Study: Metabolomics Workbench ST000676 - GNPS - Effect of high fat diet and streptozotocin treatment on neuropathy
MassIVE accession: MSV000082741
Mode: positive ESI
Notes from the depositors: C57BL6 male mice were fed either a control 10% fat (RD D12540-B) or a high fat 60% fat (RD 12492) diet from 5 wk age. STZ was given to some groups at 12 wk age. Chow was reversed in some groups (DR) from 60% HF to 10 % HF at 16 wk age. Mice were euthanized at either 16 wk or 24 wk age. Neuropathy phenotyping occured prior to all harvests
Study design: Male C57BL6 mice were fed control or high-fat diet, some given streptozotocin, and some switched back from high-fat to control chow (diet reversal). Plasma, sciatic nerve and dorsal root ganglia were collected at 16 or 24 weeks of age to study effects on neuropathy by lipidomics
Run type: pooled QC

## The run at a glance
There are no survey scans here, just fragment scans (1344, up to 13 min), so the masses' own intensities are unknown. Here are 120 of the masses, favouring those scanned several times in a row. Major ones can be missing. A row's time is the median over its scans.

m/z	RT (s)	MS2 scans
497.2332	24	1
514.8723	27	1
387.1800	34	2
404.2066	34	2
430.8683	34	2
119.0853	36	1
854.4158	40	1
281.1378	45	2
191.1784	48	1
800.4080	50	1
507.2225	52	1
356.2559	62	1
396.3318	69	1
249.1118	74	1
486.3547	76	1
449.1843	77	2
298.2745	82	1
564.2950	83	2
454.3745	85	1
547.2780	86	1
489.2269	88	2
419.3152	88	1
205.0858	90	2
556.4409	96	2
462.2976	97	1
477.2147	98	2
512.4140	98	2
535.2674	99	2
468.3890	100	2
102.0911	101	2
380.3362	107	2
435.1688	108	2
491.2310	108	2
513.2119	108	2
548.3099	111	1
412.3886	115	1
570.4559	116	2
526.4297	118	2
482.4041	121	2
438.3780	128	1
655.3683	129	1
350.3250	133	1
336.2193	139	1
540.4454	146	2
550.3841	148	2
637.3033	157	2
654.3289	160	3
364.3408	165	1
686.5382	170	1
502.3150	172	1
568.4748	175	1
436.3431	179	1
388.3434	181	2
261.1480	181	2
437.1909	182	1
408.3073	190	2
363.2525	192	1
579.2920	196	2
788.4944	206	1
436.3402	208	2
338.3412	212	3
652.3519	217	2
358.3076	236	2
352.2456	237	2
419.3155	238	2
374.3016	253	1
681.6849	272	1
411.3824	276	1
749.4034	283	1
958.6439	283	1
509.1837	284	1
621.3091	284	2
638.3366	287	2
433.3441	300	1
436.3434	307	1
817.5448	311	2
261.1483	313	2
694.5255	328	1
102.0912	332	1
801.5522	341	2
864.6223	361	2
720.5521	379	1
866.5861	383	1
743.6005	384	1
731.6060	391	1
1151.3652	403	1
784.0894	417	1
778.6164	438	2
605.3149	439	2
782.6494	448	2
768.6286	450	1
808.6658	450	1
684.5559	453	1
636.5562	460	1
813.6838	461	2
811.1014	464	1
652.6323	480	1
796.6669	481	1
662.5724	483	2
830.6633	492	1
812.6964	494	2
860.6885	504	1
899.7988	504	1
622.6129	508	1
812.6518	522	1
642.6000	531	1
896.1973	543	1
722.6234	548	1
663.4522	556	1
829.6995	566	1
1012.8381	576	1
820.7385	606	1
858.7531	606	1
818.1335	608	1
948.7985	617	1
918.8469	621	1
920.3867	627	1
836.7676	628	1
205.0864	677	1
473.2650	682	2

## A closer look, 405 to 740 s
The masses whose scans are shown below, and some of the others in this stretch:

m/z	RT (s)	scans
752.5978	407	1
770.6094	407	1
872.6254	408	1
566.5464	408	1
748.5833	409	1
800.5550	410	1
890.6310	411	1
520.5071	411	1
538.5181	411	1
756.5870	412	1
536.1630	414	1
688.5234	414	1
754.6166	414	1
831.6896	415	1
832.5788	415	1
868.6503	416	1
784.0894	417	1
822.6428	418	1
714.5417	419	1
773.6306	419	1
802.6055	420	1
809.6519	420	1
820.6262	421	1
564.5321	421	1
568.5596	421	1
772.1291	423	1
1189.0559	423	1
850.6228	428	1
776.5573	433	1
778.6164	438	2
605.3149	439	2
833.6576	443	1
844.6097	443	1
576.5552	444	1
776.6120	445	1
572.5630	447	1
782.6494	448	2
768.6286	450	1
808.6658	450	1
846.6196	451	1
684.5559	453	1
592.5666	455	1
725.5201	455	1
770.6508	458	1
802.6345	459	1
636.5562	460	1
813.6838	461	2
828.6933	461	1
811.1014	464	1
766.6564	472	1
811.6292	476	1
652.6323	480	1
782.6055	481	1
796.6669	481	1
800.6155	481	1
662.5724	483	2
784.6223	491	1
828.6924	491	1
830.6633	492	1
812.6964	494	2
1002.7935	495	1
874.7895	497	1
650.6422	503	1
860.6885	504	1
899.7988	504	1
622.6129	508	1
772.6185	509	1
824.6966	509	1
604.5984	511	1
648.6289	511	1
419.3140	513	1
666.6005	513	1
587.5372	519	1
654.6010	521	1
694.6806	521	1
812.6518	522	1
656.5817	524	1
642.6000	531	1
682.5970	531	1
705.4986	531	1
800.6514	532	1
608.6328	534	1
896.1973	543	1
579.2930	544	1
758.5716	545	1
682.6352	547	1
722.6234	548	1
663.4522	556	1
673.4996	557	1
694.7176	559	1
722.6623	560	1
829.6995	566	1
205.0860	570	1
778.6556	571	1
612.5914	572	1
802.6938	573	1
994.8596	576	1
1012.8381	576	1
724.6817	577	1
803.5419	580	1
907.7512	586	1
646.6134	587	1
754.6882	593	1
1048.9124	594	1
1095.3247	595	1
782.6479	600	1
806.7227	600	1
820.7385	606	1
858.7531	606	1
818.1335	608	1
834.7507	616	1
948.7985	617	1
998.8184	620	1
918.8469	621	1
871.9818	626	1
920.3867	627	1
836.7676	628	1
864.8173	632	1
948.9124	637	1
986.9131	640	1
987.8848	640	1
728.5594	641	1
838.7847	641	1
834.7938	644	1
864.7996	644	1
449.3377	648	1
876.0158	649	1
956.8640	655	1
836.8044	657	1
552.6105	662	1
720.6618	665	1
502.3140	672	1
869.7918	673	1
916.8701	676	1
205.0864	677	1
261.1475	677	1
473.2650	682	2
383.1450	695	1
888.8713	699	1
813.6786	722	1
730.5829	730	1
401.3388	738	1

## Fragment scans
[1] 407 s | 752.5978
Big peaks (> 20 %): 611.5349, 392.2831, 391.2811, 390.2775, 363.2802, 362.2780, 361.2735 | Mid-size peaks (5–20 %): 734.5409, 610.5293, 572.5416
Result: Probably HexCer 36:0;O2, C42H83NO8, as [M+Na]+. This scan alone may not settle the call. (p = 0.71).
Annotated peaks: 572.5416: C36H71NNaO2+; 391.2811: C22H40NaO4+

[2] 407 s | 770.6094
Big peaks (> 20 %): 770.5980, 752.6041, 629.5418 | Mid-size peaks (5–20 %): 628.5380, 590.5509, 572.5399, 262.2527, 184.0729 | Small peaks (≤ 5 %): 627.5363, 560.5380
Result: Composition C44H84NO9+; not identified further. (p = 0.91). Class: Sphingolipids. This scan alone may not settle the call.
Annotated peaks: 752.6041: C44H82NO8+ (loss of H2O); 627.5363: C41H71O4+; 590.5509: C38H72NO3+; 572.5399: C38H70NO2+; 560.5380: C37H70NO2+; 262.2527: C18H32N+

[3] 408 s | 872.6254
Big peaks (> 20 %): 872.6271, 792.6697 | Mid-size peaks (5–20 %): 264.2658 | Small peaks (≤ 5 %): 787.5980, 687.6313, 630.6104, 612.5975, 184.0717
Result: Ion formula probably C48H90NO10S+. This ion alone may not settle the call. (p = 0.69).
Annotated peaks: 872.6271: C48H90NO10S+ (precursor); 792.6697: C48H90NO7+ (loss of SO3)

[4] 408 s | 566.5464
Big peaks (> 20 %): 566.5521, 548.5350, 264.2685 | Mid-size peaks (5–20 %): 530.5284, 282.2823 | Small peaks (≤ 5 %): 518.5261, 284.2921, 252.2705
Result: C36H71NO3, seen as [M+H]+: Cer 18:1;O2/18:0.
Annotated peaks: 566.5521: C36H72NO3+ (precursor); 530.5284: C36H68NO+ (loss of 2 H2O); 264.2685: C18H34N+; 252.2705: C17H34N+

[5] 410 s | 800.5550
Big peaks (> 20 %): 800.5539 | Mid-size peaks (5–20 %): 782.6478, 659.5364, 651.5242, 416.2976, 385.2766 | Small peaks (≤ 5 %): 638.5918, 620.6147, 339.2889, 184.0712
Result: Ion formula probably C47H79NO7P+. This scan alone may not settle the call. (p = 0.89).
Annotated peaks: 800.5539: C47H79NO7P+ (precursor); 620.6147: C44H78N+; 416.2976: C29H38NO+; 339.2889: C21H39O3+

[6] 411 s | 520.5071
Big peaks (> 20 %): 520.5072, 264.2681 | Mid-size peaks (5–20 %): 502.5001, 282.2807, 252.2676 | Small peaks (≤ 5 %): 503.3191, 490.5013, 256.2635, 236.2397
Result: Composition C34H66NO2+; not identified further. (p = 1.00).
Annotated peaks: 520.5072: C34H66NO2+ (precursor); 502.5001: C34H64NO+ (loss of H2O); 490.5013: C33H64NO+ (loss of CH2O); 282.2807: C18H36NO+; 264.2681: C18H34N+; 256.2635: C16H34NO+; 252.2676: C17H34N+

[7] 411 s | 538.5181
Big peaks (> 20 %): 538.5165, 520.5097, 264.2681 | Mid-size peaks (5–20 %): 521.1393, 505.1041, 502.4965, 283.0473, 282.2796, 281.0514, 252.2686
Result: ceramide; Cer 18:1;O2/16:0; C34H67NO3; [M+H]+.
Annotated peaks: 538.5165: C34H68NO3+ (precursor); 520.5097: C34H66NO2+ (loss of H2O); 502.4965: C34H64NO+ (loss of 2 H2O); 282.2796: C18H36NO+; 264.2681: C18H34N+; 252.2686: C17H34N+

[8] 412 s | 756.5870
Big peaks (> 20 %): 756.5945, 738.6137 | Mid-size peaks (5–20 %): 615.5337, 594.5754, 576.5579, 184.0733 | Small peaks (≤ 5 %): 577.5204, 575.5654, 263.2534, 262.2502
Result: Ion formula probably C43H83NO7P+.

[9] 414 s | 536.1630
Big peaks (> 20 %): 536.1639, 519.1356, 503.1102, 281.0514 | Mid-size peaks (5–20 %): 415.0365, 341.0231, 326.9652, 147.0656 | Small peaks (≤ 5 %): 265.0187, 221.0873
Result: Likely siloxane background ion. (p = 0.95)

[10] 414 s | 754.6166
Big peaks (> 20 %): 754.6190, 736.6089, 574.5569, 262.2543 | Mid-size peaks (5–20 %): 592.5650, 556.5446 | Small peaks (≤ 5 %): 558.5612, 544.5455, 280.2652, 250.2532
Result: A weak lead: HexCer 38:2;O2, C44H83NO8, [M+H]+. (p = 0.65).
Annotated peaks: 754.6190: C44H84NO8+ (precursor); 736.6089: C44H82NO7+ (loss of H2O); 592.5650: C38H74NO3+; 574.5569: C38H72NO2+; 556.5446: C38H70NO+; 262.2543: C18H32N+

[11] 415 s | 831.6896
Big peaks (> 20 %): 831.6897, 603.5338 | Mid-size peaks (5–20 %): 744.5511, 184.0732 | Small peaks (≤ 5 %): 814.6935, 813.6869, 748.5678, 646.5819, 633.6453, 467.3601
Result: Ion formula probably C47H96N2O7P+.

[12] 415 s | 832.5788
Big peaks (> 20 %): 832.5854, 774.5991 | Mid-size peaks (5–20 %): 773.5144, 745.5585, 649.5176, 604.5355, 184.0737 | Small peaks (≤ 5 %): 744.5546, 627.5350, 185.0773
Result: Ion formula probably C46H84NNaO8P+. This scan alone may not settle the call. (p = 0.72).
Annotated peaks: 832.5854: C46H84NNaO8P+ (precursor); 773.5144: C43H75NaO8P+ (loss of C3H9N)

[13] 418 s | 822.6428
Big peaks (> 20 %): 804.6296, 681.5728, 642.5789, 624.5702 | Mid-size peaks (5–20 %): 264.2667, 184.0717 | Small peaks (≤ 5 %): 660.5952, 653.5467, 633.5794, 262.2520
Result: Composition C48H88NO9+; not identified further.

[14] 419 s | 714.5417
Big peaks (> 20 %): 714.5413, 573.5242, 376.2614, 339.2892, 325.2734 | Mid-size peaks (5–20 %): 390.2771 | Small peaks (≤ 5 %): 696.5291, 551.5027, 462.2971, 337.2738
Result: Ion formula probably C40H77NO7P+.
Annotated peaks: 714.5413: C40H77NO7P+ (precursor); 696.5291: C40H75NO6P+ (loss of H2O); 573.5242: C38H69O3+; 551.5027: C35H67O4+; 462.2971: C23H45NO6P+; 376.2614: C19H39NO4P+; 339.2892: C21H39O3+; 337.2738: C21H37O3+; 325.2734: C20H37O3+

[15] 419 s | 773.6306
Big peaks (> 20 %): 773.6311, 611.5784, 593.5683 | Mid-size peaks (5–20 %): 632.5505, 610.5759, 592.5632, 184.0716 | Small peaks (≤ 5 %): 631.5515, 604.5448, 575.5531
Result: A weak lead: HexCer 38:1;O3, C44H85NO9, [M+H]+. The selected precursor is its M+1 isotope peak. (p = 0.64)

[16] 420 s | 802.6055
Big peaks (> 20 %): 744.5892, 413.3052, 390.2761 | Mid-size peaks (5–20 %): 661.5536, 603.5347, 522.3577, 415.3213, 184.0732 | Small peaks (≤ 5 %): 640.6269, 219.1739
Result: Ion formula probably C46H86NNaO6P+. This ion alone may not settle the call.

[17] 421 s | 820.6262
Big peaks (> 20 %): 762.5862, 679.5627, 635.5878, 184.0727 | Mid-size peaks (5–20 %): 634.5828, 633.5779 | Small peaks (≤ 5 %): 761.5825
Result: A weak lead: PC O-40:6, C48H86NO7P, [M+H]+. This scan alone may not settle the call. (p = 0.55).
Annotated peaks: 184.0727: C5H15NO4P+

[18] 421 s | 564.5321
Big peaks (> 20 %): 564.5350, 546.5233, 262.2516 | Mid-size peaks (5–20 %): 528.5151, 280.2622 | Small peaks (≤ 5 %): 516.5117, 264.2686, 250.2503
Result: A weak lead: Cer 36:2;O2, C36H69NO3, [M+H]+. (p = 0.58).
Annotated peaks: 564.5350: C36H70NO3+ (precursor); 546.5233: C36H68NO2+ (loss of H2O); 528.5151: C36H66NO+ (loss of 2 H2O); 280.2622: C18H34NO+; 262.2516: C18H32N+

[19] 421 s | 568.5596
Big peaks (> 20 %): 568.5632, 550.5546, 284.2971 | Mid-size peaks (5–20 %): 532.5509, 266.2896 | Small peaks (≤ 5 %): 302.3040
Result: Likely inorganic or metal-containing ion. (p = 0.80)

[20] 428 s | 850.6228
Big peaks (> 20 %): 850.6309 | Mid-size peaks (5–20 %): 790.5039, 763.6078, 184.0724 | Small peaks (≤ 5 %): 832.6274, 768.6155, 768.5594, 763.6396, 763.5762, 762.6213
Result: Ion formula probably C49H87NO8P+. The selected precursor is its M+2 isotope peak.

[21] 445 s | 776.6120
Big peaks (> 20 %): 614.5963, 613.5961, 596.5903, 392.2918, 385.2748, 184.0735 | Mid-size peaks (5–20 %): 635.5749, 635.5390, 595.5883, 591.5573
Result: Fragments are those of a phosphatidylcholine. Mass fits PC 35:0, C43H86NO8P, as [M+H]+.
Annotated peaks: 635.5749: C37H80O5P+; 635.5390: C36H76O6P+; 614.5963: C42H78O2+•; 613.5961: C42H77O2+; 392.2918: C20H43NO4P+; 385.2748: C25H37O3+; 184.0735: C5H15NO4P+

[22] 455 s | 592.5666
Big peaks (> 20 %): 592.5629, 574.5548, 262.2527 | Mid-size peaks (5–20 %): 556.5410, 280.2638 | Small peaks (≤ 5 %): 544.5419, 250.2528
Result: Composition C38H74NO3+; not identified further. (p = 1.00).
Annotated peaks: 592.5629: C38H74NO3+ (precursor); 574.5548: C38H72NO2+ (loss of H2O); 280.2638: C18H34NO+; 262.2527: C18H32N+

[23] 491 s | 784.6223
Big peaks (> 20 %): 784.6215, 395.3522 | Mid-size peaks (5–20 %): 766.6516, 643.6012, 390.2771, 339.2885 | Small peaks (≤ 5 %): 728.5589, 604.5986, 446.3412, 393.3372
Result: [M+H]+ of PE O-40:3, C45H86NO7P. (p = 0.98).
Annotated peaks: 784.6215: C45H87NO7P+ (precursor); 728.5589: C41H79NO7P+ (loss of C4H8); 643.6012: C43H79O3+; 446.3412: C24H49NO4P+; 395.3522: C25H47O3+; 393.3372: C25H45O3+; 339.2885: C21H39O3+

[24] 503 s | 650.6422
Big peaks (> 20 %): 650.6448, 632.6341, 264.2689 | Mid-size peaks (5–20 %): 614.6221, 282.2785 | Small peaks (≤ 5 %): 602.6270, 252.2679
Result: Level 3: Cer 18:1;O2/24:0 | C42H83NO3 | [M+H]+.
Annotated peaks: 650.6448: C42H84NO3+ (precursor); 632.6341: C42H82NO2+ (loss of H2O); 614.6221: C42H80NO+ (loss of 2 H2O); 282.2785: C18H36NO+; 264.2689: C18H34N+; 252.2679: C17H34N+

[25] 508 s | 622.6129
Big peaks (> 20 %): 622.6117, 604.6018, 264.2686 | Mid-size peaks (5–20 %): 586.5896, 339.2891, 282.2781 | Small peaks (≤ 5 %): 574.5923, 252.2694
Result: The fragments point to ceramide: Cer 18:1;O2/22:0, C40H79NO3, [M+H]+.
Annotated peaks: 622.6117: C40H80NO3+ (precursor); 604.6018: C40H78NO2+ (loss of H2O); 586.5896: C40H76NO+ (loss of 2 H2O); 339.2891: C21H39O3+; 282.2781: C18H36NO+; 264.2686: C18H34N+; 252.2694: C17H34N+

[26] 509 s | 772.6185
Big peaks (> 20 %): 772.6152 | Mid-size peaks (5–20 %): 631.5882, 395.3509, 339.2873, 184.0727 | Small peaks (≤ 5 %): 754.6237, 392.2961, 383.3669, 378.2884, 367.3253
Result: [M+H]+ of PC O-36:2, C44H86NO7P (rule-based lipid annotation). Only the total of carbons and double bonds is known.
Annotated peaks: 772.6152: C44H87NO7P+ (precursor); 395.3509: C25H47O3+; 392.2961: C27H38NO+; 383.3669: C28H47+; 367.3253: C26H41N+•; 184.0727: C5H15NO4P+

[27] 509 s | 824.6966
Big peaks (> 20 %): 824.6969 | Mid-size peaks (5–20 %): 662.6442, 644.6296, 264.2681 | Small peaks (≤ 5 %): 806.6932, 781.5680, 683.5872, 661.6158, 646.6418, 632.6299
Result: hexosylceramide; HexCer 18:1;O2/25:1; C49H93NO8; [M+H]+.
Annotated peaks: 824.6969: C49H94NO8+ (precursor); 662.6442: C43H84NO3+; 661.6158: C43H81O4+; 646.6418: C47H82+•; 644.6296: C47H80+•; 632.6299: C46H80+•; 264.2681: C18H34N+

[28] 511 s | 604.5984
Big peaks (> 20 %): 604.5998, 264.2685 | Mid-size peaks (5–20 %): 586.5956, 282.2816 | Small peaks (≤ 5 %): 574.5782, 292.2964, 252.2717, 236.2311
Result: Comes out with scan 25, and together they fit one molecule, C40H79NO3, as [M+H]+ there and [M+H-H2O]+ here. A weak lead: Cer 40:1;O2, C40H79NO3, [M+H-H2O]+. (p = 0.57).
Annotated peaks: 604.5998: C40H78NO2+ (precursor); 586.5956: C40H76NO+ (loss of H2O); 264.2685: C18H34N+

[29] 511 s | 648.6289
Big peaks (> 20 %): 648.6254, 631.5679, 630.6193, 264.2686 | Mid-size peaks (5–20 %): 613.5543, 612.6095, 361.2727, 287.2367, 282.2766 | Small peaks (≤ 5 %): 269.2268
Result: Composition C42H82NO3+; not identified further. (p = 1.00). Class: Sphingolipids.
Annotated peaks: 648.6254: C42H82NO3+ (precursor); 630.6193: C42H80NO2+ (loss of H2O); 612.6095: C42H78NO+ (loss of 2 H2O); 287.2367: C20H31O+; 269.2268: C20H29+; 264.2686: C18H34N+

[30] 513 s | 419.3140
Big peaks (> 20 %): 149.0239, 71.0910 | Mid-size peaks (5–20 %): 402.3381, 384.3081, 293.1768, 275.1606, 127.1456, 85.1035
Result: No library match. Tentative formulas, best first: C26H43O4+, score 0.29.

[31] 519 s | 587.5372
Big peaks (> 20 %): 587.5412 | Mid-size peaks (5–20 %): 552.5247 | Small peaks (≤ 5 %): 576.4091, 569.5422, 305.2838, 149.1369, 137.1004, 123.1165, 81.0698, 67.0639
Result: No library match. Tentative formulas, best first: C39H71O3+, score 0.28. Small ions: 123.1165 C9H15+, 81.0698 C6H9+.

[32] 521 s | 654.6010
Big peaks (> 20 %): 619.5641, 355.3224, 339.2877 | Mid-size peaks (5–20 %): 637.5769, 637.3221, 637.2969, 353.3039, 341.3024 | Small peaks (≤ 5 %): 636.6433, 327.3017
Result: Lipid: DG 37:1 (C40H76O5, [M+NH4]+).
Annotated peaks: 637.5769: C40H77O5+ (loss of NH3); 619.5641: C40H75O4+ (loss of H2O + NH3); 355.3224: C22H43O3+; 353.3039: C22H41O3+; 339.2877: C21H39O3+

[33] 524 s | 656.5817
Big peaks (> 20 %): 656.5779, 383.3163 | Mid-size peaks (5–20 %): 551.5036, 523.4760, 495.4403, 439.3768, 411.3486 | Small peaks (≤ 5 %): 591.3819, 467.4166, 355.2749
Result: The ion is best explained as C39H78NO6+.
Annotated peaks: 656.5779: C39H78NO6+ (precursor); 551.5036: C35H67O4+; 495.4403: C31H59O4+; 439.3768: C27H51O4+; 411.3486: C25H47O4+; 383.3163: C23H43O4+

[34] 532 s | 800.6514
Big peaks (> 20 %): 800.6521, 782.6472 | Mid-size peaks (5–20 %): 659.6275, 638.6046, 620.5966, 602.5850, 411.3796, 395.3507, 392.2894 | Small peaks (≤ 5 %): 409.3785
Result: Ion formula probably C46H91NO7P+. (p = 0.65). Class: Glycerophospholipids.
Annotated peaks: 800.6521: C46H91NO7P+ (precursor); 782.6472: C46H89NO6P+ (loss of H2O); 620.5966: C40H78NO3+; 602.5850: C40H76NO2+; 395.3507: C25H47O3+

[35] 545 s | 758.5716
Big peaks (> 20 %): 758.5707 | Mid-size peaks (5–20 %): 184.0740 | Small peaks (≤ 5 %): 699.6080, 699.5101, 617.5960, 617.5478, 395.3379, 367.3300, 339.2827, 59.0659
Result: Ion formula probably C42H81NO8P+. (p = 0.80).
Annotated peaks: 758.5707: C42H81NO8P+ (precursor); 617.5478: C40H73O4+; 184.0740: C5H15NO4P+

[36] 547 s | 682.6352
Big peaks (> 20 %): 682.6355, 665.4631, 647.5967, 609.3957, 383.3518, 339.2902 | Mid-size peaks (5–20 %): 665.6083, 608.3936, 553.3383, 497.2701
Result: Level 3: DG 18:1_21:0 | C42H80O5 | [M+NH4]+.
Annotated peaks: 682.6355: C42H84NO5+ (precursor); 665.6083: C42H81O5+ (loss of NH3); 647.5967: C42H79O4+ (loss of H2O + NH3); 383.3518: C24H47O3+; 339.2902: C21H39O3+

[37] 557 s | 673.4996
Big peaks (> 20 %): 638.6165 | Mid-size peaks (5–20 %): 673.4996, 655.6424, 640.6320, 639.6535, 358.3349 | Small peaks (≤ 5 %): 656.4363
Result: Likely inorganic or metal-containing ion. (p = 0.80)

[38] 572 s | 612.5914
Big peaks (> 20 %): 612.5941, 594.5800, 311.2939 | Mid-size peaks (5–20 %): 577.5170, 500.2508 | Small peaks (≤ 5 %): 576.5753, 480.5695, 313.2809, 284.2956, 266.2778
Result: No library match. Tentative formulas, best first: C38H78NO4+, score 0.91. The first would be C38H77NO4 as [M+H]+. If C38H78NO4+: peaks explained: 594.5800 C38H76NO3+, 576.5753 C38H74NO2+, 311.2939 C20H39O2+, 284.2956 C18H38NO+. Losses from the precursor: H2O to 594.5800.

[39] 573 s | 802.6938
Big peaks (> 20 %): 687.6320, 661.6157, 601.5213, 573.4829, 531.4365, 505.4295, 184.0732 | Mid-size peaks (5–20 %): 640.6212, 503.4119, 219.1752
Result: Level 4: C50H92NO6+.
Annotated peaks: 661.6157: C43H81O4+; 640.6212: C40H82NO4+; 601.5213: C39H69O4+; 503.4119: C32H55O4+; 219.1752: C15H23O+

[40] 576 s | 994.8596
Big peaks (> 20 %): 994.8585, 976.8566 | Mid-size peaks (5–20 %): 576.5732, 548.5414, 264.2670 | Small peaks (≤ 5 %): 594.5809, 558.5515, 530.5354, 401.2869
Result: Likely formula C60H115NO9 ([M+H]+, ion C60H116NO9+). (p = 0.91).
Annotated peaks: 994.8585: C60H116NO9+ (precursor); 976.8566: C60H114NO8+ (loss of H2O); 576.5732: C38H74NO2+; 548.5414: C36H70NO2+
Ranked candidates for C60H115NO9 [M+H]+: CCCCCCCCCCCCCC=CC(O)C(COC1OC(CO)C(O)C(O)C1OC(=O)CCCCCCCCCCCCCCC)NC(=O)CCCCCCCCCCCCCCCCCCC (in silico), p=0.17; CCCCCCCCCCCCCC=CC(O)C(COC1OC(COC(=O)CCCCCCCCCCCCCCC)C(O)C(O)C1O)NC(=O)CCCCCCCCCCCCCCCCCCC (in silico), p=0.04; none of these, p=0.79

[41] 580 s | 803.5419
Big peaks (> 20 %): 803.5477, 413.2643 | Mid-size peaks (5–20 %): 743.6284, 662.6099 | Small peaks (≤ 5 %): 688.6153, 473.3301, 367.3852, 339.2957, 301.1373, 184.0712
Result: Ion formula probably C48H76NaO8+. (p = 0.76).
Annotated peaks: 803.5477: C48H76NaO8+ (precursor); 413.2643: C24H38NaO4+

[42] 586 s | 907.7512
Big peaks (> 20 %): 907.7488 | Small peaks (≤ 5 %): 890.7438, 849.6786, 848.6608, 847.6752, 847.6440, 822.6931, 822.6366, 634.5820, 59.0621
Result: Ion formula probably C57H99N2O6+. This ion alone may not settle the call.

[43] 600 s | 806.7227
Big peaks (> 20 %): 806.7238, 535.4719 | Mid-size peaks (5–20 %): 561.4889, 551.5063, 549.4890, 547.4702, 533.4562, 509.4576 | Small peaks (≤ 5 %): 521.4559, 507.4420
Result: Composition C50H96NO6+; not identified further. (p = 1.00). Class: Glycerolipids.
Annotated peaks: 806.7238: C50H96NO6+ (precursor); 561.4889: C36H65O4+; 551.5063: C35H67O4+; 549.4890: C35H65O4+; 547.4702: C35H63O4+; 535.4719: C34H63O4+; 533.4562: C34H61O4+; 521.4559: C33H61O4+; 509.4576: C32H61O4+; 507.4420: C32H59O4+

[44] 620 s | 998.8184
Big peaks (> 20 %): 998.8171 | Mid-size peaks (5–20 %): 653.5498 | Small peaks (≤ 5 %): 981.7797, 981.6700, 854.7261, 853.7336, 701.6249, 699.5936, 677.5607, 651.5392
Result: Composition C65H108NO6+; not identified further. (p = 0.94). Class: Glycerolipids.
Annotated peaks: 998.8171: C65H108NO6+ (precursor); 854.7261: C54H96NO6+; 853.7336: C55H97O6+; 701.6249: C49H81O2+; 699.5936: C45H79O5+; 677.5607: C41H75NO6+•; 653.5498: C43H73O4+

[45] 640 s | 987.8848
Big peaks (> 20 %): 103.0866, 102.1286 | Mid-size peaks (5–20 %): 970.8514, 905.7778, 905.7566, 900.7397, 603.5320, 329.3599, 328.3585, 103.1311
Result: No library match. Formula: undetermined. Small ions: 103.0866 C4H11N2O+, 102.1286 C6H16N+.

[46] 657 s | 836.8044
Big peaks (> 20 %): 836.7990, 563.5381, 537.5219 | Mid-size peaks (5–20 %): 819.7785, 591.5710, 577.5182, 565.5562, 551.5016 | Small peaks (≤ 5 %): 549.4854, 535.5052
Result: C53H102O5, [M+NH4]+: TG O-50:1 or an isomer (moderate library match). Sum composition; the individual chains are not resolved. Class: ether triacylglycerol.
Annotated peaks: 836.7990: C53H106NO5+ (precursor); 819.7785: C53H103O5+ (loss of NH3); 565.5562: C37H73O3+; 563.5381: C37H71O3+; 551.5016: C35H67O4+; 537.5219: C35H69O3+

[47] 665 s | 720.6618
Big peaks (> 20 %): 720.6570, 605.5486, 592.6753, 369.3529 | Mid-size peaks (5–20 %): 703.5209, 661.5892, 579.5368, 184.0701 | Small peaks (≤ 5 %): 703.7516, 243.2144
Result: cholesteryl ester; CE 22:3; C49H82O2; [M+NH4]+.
Annotated peaks: 661.5892: C46H77O2+ (loss of C3H9N); 579.5368: C40H69NO+•; 369.3529: C27H45+

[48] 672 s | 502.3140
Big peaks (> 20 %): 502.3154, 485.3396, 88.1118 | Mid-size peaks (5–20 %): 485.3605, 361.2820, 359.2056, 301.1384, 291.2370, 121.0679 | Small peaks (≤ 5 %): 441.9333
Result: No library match. Formula: undetermined. Small ions: 88.1118 C5H14N+.

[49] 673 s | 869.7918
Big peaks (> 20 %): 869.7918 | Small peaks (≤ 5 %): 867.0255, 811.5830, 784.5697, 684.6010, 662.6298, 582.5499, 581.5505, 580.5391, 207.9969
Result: Ion formula probably C55H106NaO5+. This ion alone may not settle the call.

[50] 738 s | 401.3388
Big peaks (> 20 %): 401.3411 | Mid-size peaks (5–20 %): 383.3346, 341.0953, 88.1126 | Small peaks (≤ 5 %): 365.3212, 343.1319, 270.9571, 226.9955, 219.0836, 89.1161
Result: Ion formula probably C27H45O2+. The call may need more than this one scan.

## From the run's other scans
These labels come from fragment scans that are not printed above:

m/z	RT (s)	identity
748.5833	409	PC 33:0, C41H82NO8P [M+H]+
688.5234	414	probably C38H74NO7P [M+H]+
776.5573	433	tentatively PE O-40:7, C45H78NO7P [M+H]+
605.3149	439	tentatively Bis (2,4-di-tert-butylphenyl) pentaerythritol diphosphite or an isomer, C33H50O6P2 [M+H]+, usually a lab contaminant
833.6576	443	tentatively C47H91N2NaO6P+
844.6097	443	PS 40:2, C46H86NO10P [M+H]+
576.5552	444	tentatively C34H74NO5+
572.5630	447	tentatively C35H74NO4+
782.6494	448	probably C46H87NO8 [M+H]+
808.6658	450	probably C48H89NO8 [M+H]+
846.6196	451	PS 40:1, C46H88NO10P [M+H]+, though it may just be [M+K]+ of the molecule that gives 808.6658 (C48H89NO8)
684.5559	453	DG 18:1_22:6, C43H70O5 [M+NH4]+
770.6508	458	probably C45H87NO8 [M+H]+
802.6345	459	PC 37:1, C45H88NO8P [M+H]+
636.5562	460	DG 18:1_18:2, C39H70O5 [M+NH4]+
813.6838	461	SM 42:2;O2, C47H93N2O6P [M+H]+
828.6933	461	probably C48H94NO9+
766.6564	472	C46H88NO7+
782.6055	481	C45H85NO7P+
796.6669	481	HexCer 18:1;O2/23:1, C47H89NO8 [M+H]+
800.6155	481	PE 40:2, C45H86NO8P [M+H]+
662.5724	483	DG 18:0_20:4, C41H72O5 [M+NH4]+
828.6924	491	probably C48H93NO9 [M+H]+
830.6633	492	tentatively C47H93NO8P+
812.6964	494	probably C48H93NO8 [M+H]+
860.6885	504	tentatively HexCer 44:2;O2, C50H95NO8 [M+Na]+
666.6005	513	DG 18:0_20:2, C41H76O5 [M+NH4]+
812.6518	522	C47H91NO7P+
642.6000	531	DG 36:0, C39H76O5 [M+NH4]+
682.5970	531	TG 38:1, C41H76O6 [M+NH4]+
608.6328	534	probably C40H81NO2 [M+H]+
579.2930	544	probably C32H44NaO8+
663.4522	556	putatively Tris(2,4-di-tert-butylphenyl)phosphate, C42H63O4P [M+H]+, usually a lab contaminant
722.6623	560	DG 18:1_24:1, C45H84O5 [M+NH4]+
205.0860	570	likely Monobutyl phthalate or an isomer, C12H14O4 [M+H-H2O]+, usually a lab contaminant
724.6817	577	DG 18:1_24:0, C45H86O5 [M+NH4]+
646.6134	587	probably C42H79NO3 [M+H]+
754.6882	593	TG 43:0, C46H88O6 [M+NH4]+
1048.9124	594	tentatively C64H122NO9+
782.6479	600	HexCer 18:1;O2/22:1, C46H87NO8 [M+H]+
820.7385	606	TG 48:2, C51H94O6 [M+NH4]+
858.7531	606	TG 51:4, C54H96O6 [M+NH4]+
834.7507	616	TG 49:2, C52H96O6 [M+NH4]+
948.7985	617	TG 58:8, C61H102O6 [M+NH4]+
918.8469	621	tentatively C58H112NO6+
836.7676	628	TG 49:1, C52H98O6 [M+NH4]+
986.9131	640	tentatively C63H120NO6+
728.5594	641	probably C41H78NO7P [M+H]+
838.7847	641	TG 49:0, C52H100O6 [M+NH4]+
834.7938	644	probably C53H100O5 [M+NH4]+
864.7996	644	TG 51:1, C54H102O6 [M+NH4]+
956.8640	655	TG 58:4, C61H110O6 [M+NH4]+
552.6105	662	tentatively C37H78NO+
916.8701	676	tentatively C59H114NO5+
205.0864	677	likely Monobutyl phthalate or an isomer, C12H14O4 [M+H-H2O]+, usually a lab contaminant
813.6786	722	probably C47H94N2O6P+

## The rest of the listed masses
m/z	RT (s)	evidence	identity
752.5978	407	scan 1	likely HexCer 36:0;O2, C42H83NO8 [M+Na]+
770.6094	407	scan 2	probably C44H84NO9+
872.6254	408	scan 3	tentatively C48H90NO10S+
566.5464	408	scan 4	putatively Cer 18:1;O2/18:0, C36H71NO3 [M+H]+
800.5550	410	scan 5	tentatively C47H79NO7P+
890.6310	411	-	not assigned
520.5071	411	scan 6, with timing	probably [M+H-H2O]+ of the molecule that gives 538.5181 (Cer 18:1;O2/16:0)
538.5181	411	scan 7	Cer 18:1;O2/16:0, C34H67NO3 [M+H]+
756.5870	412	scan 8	tentatively C43H83NO7P+
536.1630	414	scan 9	probably a siloxane background ion
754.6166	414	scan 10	tentatively HexCer 38:2;O2, C44H83NO8 [M+H]+
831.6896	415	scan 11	tentatively C47H96N2O7P+
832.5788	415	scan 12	tentatively C46H84NNaO8P+
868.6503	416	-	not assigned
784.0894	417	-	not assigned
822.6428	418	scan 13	probably C48H88NO9+
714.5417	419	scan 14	tentatively C40H77NO7P+
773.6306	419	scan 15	perhaps an isotope peak of C44H86NO9+
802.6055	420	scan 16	tentatively C46H86NNaO6P+
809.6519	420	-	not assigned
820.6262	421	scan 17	tentatively PC O-40:6, C48H86NO7P [M+H]+
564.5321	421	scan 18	tentatively Cer 36:2;O2, C36H69NO3 [M+H]+
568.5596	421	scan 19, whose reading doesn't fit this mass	not assigned
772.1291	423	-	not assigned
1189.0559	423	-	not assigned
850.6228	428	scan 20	perhaps an isotope peak of C49H87NO8P+
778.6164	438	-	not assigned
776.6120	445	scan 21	PC 35:0, C43H86NO8P [M+H]+
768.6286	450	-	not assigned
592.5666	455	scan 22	C38H74NO3+
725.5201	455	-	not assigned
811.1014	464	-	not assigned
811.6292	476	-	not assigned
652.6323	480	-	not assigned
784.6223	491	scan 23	PE O-40:3, C45H86NO7P [M+H]+
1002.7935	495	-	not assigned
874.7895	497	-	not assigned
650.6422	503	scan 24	Cer 18:1;O2/24:0, C42H83NO3 [M+H]+
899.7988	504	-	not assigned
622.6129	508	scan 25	Cer 18:1;O2/22:0, C40H79NO3 [M+H]+
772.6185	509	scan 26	PC O-36:2, C44H86NO7P [M+H]+
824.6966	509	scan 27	HexCer 18:1;O2/25:1, C49H93NO8 [M+H]+
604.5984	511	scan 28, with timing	probably [M+H-H2O]+ of the molecule that gives 622.6129 (Cer 18:1;O2/22:0)
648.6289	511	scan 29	C42H82NO3+
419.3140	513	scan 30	not assigned
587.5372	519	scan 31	not assigned
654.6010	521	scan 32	DG 37:1, C40H76O5 [M+NH4]+
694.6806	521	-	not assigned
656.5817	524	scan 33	C39H78NO6+
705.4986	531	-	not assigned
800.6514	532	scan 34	tentatively C46H91NO7P+
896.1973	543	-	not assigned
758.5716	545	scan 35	tentatively C42H81NO8P+
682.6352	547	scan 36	DG 18:1_21:0, C42H80O5 [M+NH4]+
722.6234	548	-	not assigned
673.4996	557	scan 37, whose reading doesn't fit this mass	not assigned
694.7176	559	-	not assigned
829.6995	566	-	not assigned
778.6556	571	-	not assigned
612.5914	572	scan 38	not assigned
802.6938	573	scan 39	C50H92NO6+
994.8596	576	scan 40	probably C60H115NO9 [M+H]+
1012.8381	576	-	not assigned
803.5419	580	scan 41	tentatively C48H76NaO8+
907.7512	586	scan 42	tentatively C57H99N2O6+
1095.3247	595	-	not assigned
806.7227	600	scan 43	C50H96NO6+
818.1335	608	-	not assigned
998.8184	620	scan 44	C65H108NO6+
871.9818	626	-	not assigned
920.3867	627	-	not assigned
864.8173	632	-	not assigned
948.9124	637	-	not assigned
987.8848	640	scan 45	not assigned
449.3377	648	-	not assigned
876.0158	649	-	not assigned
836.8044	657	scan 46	tentatively TG O-50:1 or an isomer, C53H102O5 [M+NH4]+
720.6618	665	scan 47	CE 22:3, C49H82O2 [M+NH4]+
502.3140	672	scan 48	not assigned
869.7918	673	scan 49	tentatively C55H106NaO5+
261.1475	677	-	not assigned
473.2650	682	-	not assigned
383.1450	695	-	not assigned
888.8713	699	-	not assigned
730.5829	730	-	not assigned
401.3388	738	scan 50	tentatively C27H45O2+

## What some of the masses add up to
- At 411 s, 2 masses probably come from one molecule, Cer 18:1;O2/16:0 (C34H67NO3): 538.5181 [M+H]+ and 520.5071 [M+H-H2O]+.
- At 508 s, 2 masses probably come from one molecule, Cer 18:1;O2/22:0 (C40H79NO3): 622.6129 [M+H]+ and 604.5984 [M+H-H2O]+.